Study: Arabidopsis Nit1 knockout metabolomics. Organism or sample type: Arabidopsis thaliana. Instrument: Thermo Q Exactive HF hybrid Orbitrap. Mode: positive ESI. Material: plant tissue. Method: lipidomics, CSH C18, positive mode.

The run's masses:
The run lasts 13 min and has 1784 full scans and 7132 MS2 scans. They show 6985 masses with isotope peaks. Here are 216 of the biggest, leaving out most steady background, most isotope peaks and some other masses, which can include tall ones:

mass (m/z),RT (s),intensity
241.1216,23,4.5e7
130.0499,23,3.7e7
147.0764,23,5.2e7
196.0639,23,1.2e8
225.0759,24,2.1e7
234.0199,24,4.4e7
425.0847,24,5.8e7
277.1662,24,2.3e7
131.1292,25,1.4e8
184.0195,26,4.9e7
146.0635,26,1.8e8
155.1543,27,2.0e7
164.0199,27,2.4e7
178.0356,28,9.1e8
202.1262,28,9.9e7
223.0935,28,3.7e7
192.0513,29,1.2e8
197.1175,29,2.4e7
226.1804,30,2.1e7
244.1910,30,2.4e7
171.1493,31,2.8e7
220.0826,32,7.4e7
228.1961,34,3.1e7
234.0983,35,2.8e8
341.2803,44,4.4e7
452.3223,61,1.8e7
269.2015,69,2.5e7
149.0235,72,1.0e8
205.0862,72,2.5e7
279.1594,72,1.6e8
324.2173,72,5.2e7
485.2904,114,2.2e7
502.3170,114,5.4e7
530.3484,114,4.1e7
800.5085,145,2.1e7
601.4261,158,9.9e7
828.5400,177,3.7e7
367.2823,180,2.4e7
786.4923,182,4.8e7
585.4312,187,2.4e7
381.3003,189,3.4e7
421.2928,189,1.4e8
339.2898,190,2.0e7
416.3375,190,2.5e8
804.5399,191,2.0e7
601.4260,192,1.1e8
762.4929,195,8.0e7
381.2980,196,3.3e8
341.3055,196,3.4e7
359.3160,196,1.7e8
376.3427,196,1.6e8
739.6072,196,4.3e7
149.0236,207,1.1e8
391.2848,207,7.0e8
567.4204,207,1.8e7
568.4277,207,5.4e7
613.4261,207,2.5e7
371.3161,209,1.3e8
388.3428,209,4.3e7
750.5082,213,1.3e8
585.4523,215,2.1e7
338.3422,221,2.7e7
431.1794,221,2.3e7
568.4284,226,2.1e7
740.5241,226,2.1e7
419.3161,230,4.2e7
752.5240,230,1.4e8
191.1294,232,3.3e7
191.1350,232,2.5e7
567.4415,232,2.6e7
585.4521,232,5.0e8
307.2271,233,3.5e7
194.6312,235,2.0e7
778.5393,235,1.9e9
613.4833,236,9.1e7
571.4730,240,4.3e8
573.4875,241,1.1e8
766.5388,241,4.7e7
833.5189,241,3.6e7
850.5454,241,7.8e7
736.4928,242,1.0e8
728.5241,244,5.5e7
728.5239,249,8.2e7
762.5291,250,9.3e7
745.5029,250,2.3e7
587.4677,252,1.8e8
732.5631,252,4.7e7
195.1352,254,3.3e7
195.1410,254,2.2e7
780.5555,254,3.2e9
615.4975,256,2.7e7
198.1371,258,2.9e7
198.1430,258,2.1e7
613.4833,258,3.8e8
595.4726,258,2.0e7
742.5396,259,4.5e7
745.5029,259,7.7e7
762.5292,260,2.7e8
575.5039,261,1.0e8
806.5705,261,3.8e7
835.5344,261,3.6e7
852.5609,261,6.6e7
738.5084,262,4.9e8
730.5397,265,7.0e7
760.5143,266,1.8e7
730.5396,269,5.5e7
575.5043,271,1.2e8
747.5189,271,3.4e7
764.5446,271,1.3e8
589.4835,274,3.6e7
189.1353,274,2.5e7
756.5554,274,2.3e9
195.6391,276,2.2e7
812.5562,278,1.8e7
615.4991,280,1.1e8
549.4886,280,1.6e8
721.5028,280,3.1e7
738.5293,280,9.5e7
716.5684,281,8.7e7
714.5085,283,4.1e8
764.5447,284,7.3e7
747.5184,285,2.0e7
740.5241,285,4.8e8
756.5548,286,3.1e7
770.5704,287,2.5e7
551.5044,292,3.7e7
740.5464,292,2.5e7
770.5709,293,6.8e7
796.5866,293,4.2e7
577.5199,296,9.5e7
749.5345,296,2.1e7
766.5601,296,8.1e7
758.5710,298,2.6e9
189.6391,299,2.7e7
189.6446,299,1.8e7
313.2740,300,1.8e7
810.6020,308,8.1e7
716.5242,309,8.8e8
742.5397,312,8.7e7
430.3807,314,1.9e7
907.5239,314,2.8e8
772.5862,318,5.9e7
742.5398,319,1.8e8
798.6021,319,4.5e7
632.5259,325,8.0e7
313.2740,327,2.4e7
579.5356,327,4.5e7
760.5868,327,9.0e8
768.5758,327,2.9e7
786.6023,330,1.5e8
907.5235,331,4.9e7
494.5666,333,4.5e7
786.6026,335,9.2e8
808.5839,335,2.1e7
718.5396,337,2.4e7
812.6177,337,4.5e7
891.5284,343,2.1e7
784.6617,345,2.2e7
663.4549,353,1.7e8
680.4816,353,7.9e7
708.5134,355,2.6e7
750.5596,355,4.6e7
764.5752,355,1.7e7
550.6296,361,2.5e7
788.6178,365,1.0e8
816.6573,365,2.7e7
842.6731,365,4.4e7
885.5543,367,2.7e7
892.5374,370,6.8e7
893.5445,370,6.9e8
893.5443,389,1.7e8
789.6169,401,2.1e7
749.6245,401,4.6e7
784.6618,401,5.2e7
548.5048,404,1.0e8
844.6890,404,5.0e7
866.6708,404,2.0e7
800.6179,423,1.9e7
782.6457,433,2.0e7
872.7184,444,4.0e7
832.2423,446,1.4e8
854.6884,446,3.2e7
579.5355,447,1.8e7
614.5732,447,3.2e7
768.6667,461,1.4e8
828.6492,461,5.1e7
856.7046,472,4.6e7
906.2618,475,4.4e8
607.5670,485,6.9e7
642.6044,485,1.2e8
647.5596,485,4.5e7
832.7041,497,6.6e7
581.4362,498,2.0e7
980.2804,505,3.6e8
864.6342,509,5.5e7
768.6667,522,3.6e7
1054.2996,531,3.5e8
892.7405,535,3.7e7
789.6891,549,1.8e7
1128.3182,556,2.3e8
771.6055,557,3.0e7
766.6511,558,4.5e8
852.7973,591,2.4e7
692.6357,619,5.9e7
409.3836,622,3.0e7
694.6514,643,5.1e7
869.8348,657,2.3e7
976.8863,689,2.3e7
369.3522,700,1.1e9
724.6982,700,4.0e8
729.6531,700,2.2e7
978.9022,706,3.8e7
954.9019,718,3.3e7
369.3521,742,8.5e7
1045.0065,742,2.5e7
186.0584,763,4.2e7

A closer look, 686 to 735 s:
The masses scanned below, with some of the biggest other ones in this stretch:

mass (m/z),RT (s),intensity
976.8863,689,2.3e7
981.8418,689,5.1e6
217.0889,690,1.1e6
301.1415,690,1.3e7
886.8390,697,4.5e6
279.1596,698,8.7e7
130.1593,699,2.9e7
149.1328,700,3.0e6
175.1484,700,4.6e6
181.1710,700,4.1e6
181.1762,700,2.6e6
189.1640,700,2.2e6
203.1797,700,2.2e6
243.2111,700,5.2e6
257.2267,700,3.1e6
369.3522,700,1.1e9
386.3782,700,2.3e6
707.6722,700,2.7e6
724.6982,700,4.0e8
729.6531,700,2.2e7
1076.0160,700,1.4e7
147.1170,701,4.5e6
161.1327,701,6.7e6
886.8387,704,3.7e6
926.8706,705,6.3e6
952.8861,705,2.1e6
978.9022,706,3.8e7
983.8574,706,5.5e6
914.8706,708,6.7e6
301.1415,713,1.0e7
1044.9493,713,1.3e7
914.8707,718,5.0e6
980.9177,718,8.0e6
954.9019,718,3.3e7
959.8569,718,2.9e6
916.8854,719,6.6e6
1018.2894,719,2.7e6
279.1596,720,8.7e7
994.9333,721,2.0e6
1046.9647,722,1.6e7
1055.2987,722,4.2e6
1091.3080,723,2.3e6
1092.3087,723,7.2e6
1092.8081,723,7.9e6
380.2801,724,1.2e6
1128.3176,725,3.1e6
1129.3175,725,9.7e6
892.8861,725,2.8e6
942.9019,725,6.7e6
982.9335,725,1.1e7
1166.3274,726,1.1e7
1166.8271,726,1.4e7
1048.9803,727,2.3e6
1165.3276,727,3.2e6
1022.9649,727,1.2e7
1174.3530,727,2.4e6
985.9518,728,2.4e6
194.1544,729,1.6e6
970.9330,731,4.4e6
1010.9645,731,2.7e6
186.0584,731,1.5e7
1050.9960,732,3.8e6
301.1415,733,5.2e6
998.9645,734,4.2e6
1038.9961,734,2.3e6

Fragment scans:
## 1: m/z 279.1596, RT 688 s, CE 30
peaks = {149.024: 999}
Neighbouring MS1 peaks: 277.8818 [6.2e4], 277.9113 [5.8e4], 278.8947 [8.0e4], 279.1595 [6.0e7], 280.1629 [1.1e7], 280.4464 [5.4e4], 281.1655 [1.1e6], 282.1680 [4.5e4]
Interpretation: Tentatively Dibutyl phthalate, CCCCOC(=O)c1ccccc1C(=O)OCCCC or a related isomer (C16H22O4, [M+H]+).
Peak assignments: 149.024 C8H5O3+
Candidates for C16H22O4 [M+H]+, with the chance of each: Dibutyl phthalate, CCCCOC(=O)c1ccccc1C(=O)OCCCC, p=0.47 | Diisobutyl phthalate, CC(C)COC(=O)c1ccccc1C(=O)OCC(C)C, p=0.07 | Octyl hydrogen phthalate, CCCCCCCCOC(=O)c1ccccc1C(=O)O, p=0.05 | none of these, p=0.41

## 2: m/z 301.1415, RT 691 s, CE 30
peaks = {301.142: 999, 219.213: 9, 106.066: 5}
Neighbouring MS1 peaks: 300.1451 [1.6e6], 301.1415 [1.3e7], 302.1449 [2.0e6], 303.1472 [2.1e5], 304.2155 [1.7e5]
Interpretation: Composition C16H22NaO4+; not identified further. A better scan would help confirm this.

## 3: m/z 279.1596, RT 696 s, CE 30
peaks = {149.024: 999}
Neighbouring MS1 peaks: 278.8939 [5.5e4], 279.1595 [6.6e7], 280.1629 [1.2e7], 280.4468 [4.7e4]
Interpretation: Tentatively Dibutyl phthalate, CCCCOC(=O)c1ccccc1C(=O)OCCCC or a related isomer (C16H22O4, [M+H]+). Likely class: Benzene and substituted derivatives.
Peak assignments: 149.024 C8H5O3+
Candidates for C16H22O4 [M+H]+, with the chance of each: Dibutyl phthalate, CCCCOC(=O)c1ccccc1C(=O)OCCCC, p=0.48 | Diisobutyl phthalate, CC(C)COC(=O)c1ccccc1C(=O)OCC(C)C, p=0.06 | Octyl hydrogen phthalate, CCCCCCCCOC(=O)c1ccccc1C(=O)O, p=0.05 | none of these, p=0.41

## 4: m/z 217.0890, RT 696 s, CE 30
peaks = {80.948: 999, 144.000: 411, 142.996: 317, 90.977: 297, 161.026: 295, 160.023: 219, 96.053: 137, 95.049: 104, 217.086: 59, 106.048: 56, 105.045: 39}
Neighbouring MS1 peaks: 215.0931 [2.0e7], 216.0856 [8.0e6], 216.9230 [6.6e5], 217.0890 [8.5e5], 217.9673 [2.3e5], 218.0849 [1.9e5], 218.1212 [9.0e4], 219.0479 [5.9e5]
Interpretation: Neutral losses: C4H8 to 161.026. Fragments with one fitting formula: 95.049 C6H7O+. No confident formula. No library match.

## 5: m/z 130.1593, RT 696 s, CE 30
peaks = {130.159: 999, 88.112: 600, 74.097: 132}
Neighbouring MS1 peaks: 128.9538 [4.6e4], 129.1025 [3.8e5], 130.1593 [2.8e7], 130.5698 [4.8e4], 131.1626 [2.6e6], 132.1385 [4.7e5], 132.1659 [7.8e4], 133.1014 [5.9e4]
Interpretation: Composition C8H20N+; not identified further. Likely class: Organonitrogen compounds.
Peak assignments: 130.159 C8H20N+ (precursor) | 88.112 C5H14N+ (C3H6 lost) | 74.097 C4H12N+ (C4H8 lost)

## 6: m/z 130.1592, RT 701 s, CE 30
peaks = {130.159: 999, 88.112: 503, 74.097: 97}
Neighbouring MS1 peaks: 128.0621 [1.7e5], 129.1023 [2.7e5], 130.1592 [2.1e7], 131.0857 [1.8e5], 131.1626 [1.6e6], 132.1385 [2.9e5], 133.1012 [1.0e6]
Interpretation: Composition C8H20N+; not identified further.
Peak assignments: 130.159 C8H20N+ (precursor) | 88.112 C5H14N+ (C3H6 lost) | 74.097 C4H12N+ (C4H8 lost)

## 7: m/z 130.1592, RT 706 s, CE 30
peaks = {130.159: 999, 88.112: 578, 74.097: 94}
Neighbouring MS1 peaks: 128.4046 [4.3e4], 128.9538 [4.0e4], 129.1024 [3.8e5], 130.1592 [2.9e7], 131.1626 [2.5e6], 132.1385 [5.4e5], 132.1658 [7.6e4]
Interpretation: Composition C8H20N+; not identified further.
Peak assignments: 130.159 C8H20N+ (precursor) | 88.112 C5H14N+ (C3H6 lost) | 74.097 C4H12N+ (C4H8 lost)

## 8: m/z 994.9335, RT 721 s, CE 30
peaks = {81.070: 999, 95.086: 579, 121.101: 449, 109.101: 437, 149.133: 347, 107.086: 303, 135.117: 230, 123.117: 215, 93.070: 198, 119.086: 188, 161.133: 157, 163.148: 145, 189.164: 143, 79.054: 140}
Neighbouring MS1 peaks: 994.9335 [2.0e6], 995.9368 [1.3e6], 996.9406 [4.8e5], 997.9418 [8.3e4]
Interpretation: Fragments with one fitting formula: 163.148 C12H19+, 161.133 C12H17+, 149.133 C11H17+, 135.117 C10H15+, 123.117 C9H15+, 121.101 C9H13+, 119.086 C9H11+, 109.101 C8H13+, 107.086 C8H11+, 95.086 C7H11+, 93.070 C7H9+, 81.070 C6H9+, 79.054 C6H7+. No confident formula. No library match.

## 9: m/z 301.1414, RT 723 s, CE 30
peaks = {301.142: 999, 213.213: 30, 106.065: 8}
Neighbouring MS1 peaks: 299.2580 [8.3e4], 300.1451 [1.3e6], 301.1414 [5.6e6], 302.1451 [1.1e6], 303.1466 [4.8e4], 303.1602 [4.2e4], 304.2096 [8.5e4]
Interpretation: Ion formula probably C16H22NaO4+. A better scan would help confirm this.

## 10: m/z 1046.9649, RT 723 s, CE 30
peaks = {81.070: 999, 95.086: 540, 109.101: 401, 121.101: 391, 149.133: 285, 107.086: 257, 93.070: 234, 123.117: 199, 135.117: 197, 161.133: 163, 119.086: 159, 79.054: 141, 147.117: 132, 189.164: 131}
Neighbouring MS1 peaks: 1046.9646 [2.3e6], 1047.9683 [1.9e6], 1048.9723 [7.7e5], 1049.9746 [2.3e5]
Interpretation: Fragments with one fitting formula: 161.133 C12H17+, 149.133 C11H17+, 147.117 C11H15+, 135.117 C10H15+, 123.117 C9H15+, 121.101 C9H13+, 119.086 C9H11+, 109.101 C8H13+, 107.086 C8H11+, 95.086 C7H11+, 93.070 C7H9+, 81.070 C6H9+, 79.054 C6H7+. No confident formula. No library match.

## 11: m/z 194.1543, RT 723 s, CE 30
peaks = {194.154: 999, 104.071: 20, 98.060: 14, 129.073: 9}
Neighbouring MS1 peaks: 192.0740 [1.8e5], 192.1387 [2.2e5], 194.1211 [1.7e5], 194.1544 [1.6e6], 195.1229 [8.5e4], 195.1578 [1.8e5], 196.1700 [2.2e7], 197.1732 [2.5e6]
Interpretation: Composition C12H20NO+; not identified further. A better scan would help confirm this.

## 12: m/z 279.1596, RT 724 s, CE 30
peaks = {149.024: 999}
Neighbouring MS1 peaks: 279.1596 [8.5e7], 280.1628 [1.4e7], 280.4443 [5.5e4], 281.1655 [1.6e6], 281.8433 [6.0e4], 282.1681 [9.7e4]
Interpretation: Tentatively Dibutyl phthalate, CCCCOC(=O)c1ccccc1C(=O)OCCCC or a related isomer (C16H22O4, [M+H]+).
Peak assignments: 149.024 C8H5O3+
Candidates for C16H22O4 [M+H]+, with the chance of each: Dibutyl phthalate, CCCCOC(=O)c1ccccc1C(=O)OCCCC, p=0.47 | Diisobutyl phthalate, CC(C)COC(=O)c1ccccc1C(=O)OCC(C)C, p=0.05 | Octyl hydrogen phthalate, CCCCCCCCOC(=O)c1ccccc1C(=O)O, p=0.05 | none of these, p=0.43

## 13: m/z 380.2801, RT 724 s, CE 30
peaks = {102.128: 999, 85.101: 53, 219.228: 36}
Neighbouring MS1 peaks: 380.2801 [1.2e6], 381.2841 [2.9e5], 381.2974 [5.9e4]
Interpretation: Ion formula probably C22H38NO4+.
Peak assignments: 102.128 C6H16N+ | 85.101 C6H13+

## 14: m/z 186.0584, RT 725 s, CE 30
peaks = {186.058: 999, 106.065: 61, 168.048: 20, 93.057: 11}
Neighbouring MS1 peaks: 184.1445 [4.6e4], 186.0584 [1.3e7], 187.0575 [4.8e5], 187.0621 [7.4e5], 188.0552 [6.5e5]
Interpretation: Ion formula probably C8H12NO2S+. The call may need more than this one scan.
Peak assignments: 186.058 C8H12NO2S+ (precursor) | 168.048 C8H10NOS+ (H2O lost) | 106.065 C7H8N+ (CH4O2S lost) | 93.057 C6H7N+•

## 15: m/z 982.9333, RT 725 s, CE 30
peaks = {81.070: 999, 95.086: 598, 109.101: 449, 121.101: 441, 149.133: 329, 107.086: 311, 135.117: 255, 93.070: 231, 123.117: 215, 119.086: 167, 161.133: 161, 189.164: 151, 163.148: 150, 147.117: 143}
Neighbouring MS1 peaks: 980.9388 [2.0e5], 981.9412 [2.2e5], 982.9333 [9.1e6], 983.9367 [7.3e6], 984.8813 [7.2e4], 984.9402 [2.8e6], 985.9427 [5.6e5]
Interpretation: Fragments with one fitting formula: 163.148 C12H19+, 161.133 C12H17+, 149.133 C11H17+, 147.117 C11H15+, 135.117 C10H15+, 123.117 C9H15+, 121.101 C9H13+, 119.086 C9H11+, 109.101 C8H13+, 107.086 C8H11+, 95.086 C7H11+, 93.070 C7H9+, 81.070 C6H9+. No confident formula. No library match.

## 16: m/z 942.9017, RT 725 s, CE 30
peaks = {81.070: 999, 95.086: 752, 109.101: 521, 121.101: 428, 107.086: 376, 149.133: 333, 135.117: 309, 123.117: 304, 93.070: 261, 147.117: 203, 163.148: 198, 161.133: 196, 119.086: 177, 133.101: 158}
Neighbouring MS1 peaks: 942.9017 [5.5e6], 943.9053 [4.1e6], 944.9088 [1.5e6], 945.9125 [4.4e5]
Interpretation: Ion formula probably C65H116NO2+.
Peak assignments: 163.148 C12H19+ | 161.133 C12H17+ | 149.133 C11H17+ | 147.117 C11H15+ | 135.117 C10H15+ | 133.101 C10H13+ | 123.117 C9H15+ | 121.101 C9H13+ | 119.086 C9H11+ | 109.101 C8H13+ | 107.086 C8H11+ | 95.086 C7H11+ | 93.070 C7H9+ | 81.070 C6H9+

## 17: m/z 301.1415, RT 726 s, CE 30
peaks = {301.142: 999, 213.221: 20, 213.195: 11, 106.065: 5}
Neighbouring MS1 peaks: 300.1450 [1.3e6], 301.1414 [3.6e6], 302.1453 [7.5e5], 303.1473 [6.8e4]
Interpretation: Ion formula probably C16H22NaO4+. A better scan would help confirm this.

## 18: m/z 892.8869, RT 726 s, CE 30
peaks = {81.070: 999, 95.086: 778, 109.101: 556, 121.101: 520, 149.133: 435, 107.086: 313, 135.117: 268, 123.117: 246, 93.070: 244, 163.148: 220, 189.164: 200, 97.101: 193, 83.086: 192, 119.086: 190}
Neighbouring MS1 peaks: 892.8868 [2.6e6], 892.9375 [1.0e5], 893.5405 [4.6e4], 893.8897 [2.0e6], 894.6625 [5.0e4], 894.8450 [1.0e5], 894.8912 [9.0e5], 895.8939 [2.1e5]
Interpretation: Ion formula probably C61H114NO2+.
Peak assignments: 189.164 C14H21+ | 163.148 C12H19+ | 149.133 C11H17+ | 135.117 C10H15+ | 123.117 C9H15+ | 121.101 C9H13+ | 119.086 C9H11+ | 109.101 C8H13+ | 107.086 C8H11+ | 97.101 C7H13+ | 95.086 C7H11+ | 93.070 C7H9+ | 83.086 C6H11+ | 81.070 C6H9+

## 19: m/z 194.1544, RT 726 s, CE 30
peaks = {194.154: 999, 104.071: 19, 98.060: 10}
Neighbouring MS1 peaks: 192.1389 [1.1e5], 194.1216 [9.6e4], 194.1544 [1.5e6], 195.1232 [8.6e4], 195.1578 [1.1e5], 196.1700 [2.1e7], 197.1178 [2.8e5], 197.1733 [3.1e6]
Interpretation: Ion formula probably C12H20NO+.

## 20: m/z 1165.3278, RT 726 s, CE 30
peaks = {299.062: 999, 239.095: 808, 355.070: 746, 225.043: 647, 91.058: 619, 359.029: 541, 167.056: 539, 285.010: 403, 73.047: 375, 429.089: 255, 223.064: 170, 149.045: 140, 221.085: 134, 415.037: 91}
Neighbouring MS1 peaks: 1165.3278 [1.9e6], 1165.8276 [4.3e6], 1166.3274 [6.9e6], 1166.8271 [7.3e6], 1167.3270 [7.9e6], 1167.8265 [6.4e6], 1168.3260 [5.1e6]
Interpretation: Reads as siloxane background ion. The spectrum may be mixed.

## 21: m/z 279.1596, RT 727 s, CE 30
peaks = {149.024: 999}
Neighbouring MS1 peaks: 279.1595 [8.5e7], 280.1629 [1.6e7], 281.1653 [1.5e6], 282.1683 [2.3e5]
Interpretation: Tentatively Dibutyl phthalate, CCCCOC(=O)c1ccccc1C(=O)OCCCC or a related isomer (C16H22O4, [M+H]+).
Peak assignments: 149.024 C8H5O3+
Candidates for C16H22O4 [M+H]+, with the chance of each: Dibutyl phthalate, CCCCOC(=O)c1ccccc1C(=O)OCCCC, p=0.47 | Diisobutyl phthalate, CC(C)COC(=O)c1ccccc1C(=O)OCC(C)C, p=0.06 | Octyl hydrogen phthalate, CCCCCCCCOC(=O)c1ccccc1C(=O)O, p=0.05 | none of these, p=0.42

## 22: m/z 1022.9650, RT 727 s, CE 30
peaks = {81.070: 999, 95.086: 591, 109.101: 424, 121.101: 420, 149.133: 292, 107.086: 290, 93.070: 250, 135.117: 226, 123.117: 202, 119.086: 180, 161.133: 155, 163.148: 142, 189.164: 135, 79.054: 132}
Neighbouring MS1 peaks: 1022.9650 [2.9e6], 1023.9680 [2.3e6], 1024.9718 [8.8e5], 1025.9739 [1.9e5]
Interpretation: Fragments with one fitting formula: 163.148 C12H19+, 161.133 C12H17+, 149.133 C11H17+, 135.117 C10H15+, 123.117 C9H15+, 121.101 C9H13+, 119.086 C9H11+, 109.101 C8H13+, 107.086 C8H11+, 95.086 C7H11+, 93.070 C7H9+, 81.070 C6H9+, 79.054 C6H7+. No confident formula. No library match.

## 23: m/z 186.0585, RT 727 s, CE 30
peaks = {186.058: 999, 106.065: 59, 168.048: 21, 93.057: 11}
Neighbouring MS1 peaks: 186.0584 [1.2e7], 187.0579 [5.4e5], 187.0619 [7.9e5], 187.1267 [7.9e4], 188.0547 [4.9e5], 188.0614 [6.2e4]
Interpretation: Ion formula probably C8H12NO2S+. The call may need more than this one scan.
Peak assignments: 186.058 C8H12NO2S+ (precursor) | 168.048 C8H10NOS+ (H2O lost) | 106.065 C7H8N+ (CH4O2S lost) | 93.057 C6H7N+•

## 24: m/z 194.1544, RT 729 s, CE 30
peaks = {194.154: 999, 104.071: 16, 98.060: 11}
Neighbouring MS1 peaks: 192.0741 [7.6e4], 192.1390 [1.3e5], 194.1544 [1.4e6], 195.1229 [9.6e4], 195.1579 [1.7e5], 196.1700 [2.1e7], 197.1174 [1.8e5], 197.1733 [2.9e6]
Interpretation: Ion formula probably C12H20NO+.

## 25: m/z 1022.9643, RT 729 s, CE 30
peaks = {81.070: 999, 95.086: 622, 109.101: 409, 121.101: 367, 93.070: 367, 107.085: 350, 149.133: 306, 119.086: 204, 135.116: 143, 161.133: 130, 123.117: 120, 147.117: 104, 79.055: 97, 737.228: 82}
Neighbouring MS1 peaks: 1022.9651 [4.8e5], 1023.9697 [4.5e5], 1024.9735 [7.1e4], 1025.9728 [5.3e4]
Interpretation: Fragments with one fitting formula: 161.133 C12H17+, 149.133 C11H17+, 147.117 C11H15+, 123.117 C9H15+, 121.101 C9H13+, 119.086 C9H11+, 109.101 C8H13+, 107.085 C8H11+, 95.086 C7H11+, 93.070 C7H9+, 81.070 C6H9+, 79.055 C6H7+. No confident formula. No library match.

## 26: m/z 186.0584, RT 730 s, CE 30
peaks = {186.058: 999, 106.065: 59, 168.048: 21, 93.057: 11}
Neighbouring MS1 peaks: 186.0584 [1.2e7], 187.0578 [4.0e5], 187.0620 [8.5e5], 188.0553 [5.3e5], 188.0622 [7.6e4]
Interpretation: Ion formula probably C8H12NO2S+. The call may need more than this one scan.
Peak assignments: 186.058 C8H12NO2S+ (precursor) | 168.048 C8H10NOS+ (H2O lost) | 106.065 C7H8N+ (CH4O2S lost) | 93.057 C6H7N+•

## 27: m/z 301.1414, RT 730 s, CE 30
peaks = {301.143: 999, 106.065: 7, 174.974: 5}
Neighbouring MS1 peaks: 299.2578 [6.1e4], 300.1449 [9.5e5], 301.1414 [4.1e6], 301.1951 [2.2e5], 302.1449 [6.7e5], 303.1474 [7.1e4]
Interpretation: Ion formula probably C16H22NaO4+. A better scan would help confirm this.

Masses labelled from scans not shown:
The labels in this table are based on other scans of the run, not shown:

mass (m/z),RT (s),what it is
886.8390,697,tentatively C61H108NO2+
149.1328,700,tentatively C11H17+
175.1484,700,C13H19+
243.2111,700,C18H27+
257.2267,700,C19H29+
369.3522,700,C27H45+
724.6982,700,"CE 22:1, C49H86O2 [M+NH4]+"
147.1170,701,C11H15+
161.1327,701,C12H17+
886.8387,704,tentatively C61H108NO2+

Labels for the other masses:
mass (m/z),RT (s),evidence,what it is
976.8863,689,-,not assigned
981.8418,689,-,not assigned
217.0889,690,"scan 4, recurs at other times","not assigned (perhaps background, or a peak's tail)"
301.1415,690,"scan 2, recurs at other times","probably C16H22NaO4+ (perhaps background, or a peak's tail)"
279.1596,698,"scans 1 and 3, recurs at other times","tentatively Dibutyl phthalate or an isomer, C16H22O4 [M+H]+, usually a lab contaminant (perhaps background, or a peak's tail)"
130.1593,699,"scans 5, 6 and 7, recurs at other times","C8H20N+ (perhaps background, or a peak's tail)"
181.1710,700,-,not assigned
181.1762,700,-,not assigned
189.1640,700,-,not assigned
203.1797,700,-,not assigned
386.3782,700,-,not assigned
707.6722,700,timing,probably [M+H]+ of the molecule that gives 724.6982 (CE 22:1)
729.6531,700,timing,probably [M+Na]+ of the molecule that gives 724.6982 (CE 22:1)
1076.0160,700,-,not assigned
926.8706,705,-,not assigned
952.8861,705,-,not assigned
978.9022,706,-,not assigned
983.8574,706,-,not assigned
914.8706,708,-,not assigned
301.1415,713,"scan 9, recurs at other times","tentatively C16H22NaO4+ (perhaps background, or a peak's tail)"
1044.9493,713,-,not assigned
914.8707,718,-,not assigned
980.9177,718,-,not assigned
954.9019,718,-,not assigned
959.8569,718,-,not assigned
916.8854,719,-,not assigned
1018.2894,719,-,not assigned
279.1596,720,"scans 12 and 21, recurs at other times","tentatively Dibutyl phthalate or an isomer, C16H22O4 [M+H]+, usually a lab contaminant (perhaps background, or a peak's tail)"
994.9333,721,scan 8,not assigned
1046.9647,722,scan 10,not assigned
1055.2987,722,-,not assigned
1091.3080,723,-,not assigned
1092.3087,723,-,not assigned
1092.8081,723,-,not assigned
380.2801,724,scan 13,tentatively C22H38NO4+
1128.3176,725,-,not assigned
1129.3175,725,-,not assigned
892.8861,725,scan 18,tentatively C61H114NO2+
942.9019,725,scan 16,tentatively C65H116NO2+
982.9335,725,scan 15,not assigned
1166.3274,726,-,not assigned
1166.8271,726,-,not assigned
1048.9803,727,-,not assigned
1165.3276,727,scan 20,probably a siloxane background ion
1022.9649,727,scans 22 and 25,not assigned
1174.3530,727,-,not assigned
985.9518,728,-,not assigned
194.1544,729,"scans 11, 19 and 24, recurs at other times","probably C12H20NO+ (perhaps background, or a peak's tail)"
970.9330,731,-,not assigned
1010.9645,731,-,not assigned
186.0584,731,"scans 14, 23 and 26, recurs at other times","tentatively C8H12NO2S+ (perhaps background, or a peak's tail)"
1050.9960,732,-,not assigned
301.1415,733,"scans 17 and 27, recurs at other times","tentatively C16H22NaO4+ (perhaps background, or a peak's tail)"
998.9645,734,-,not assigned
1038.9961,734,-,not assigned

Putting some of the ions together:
- At 700 s, 3 masses probably come from one molecule, CE 22:1 (C49H86O2): 724.6982 [M+NH4]+, 707.6722 [M+H]+ and 729.6531 [M+Na]+.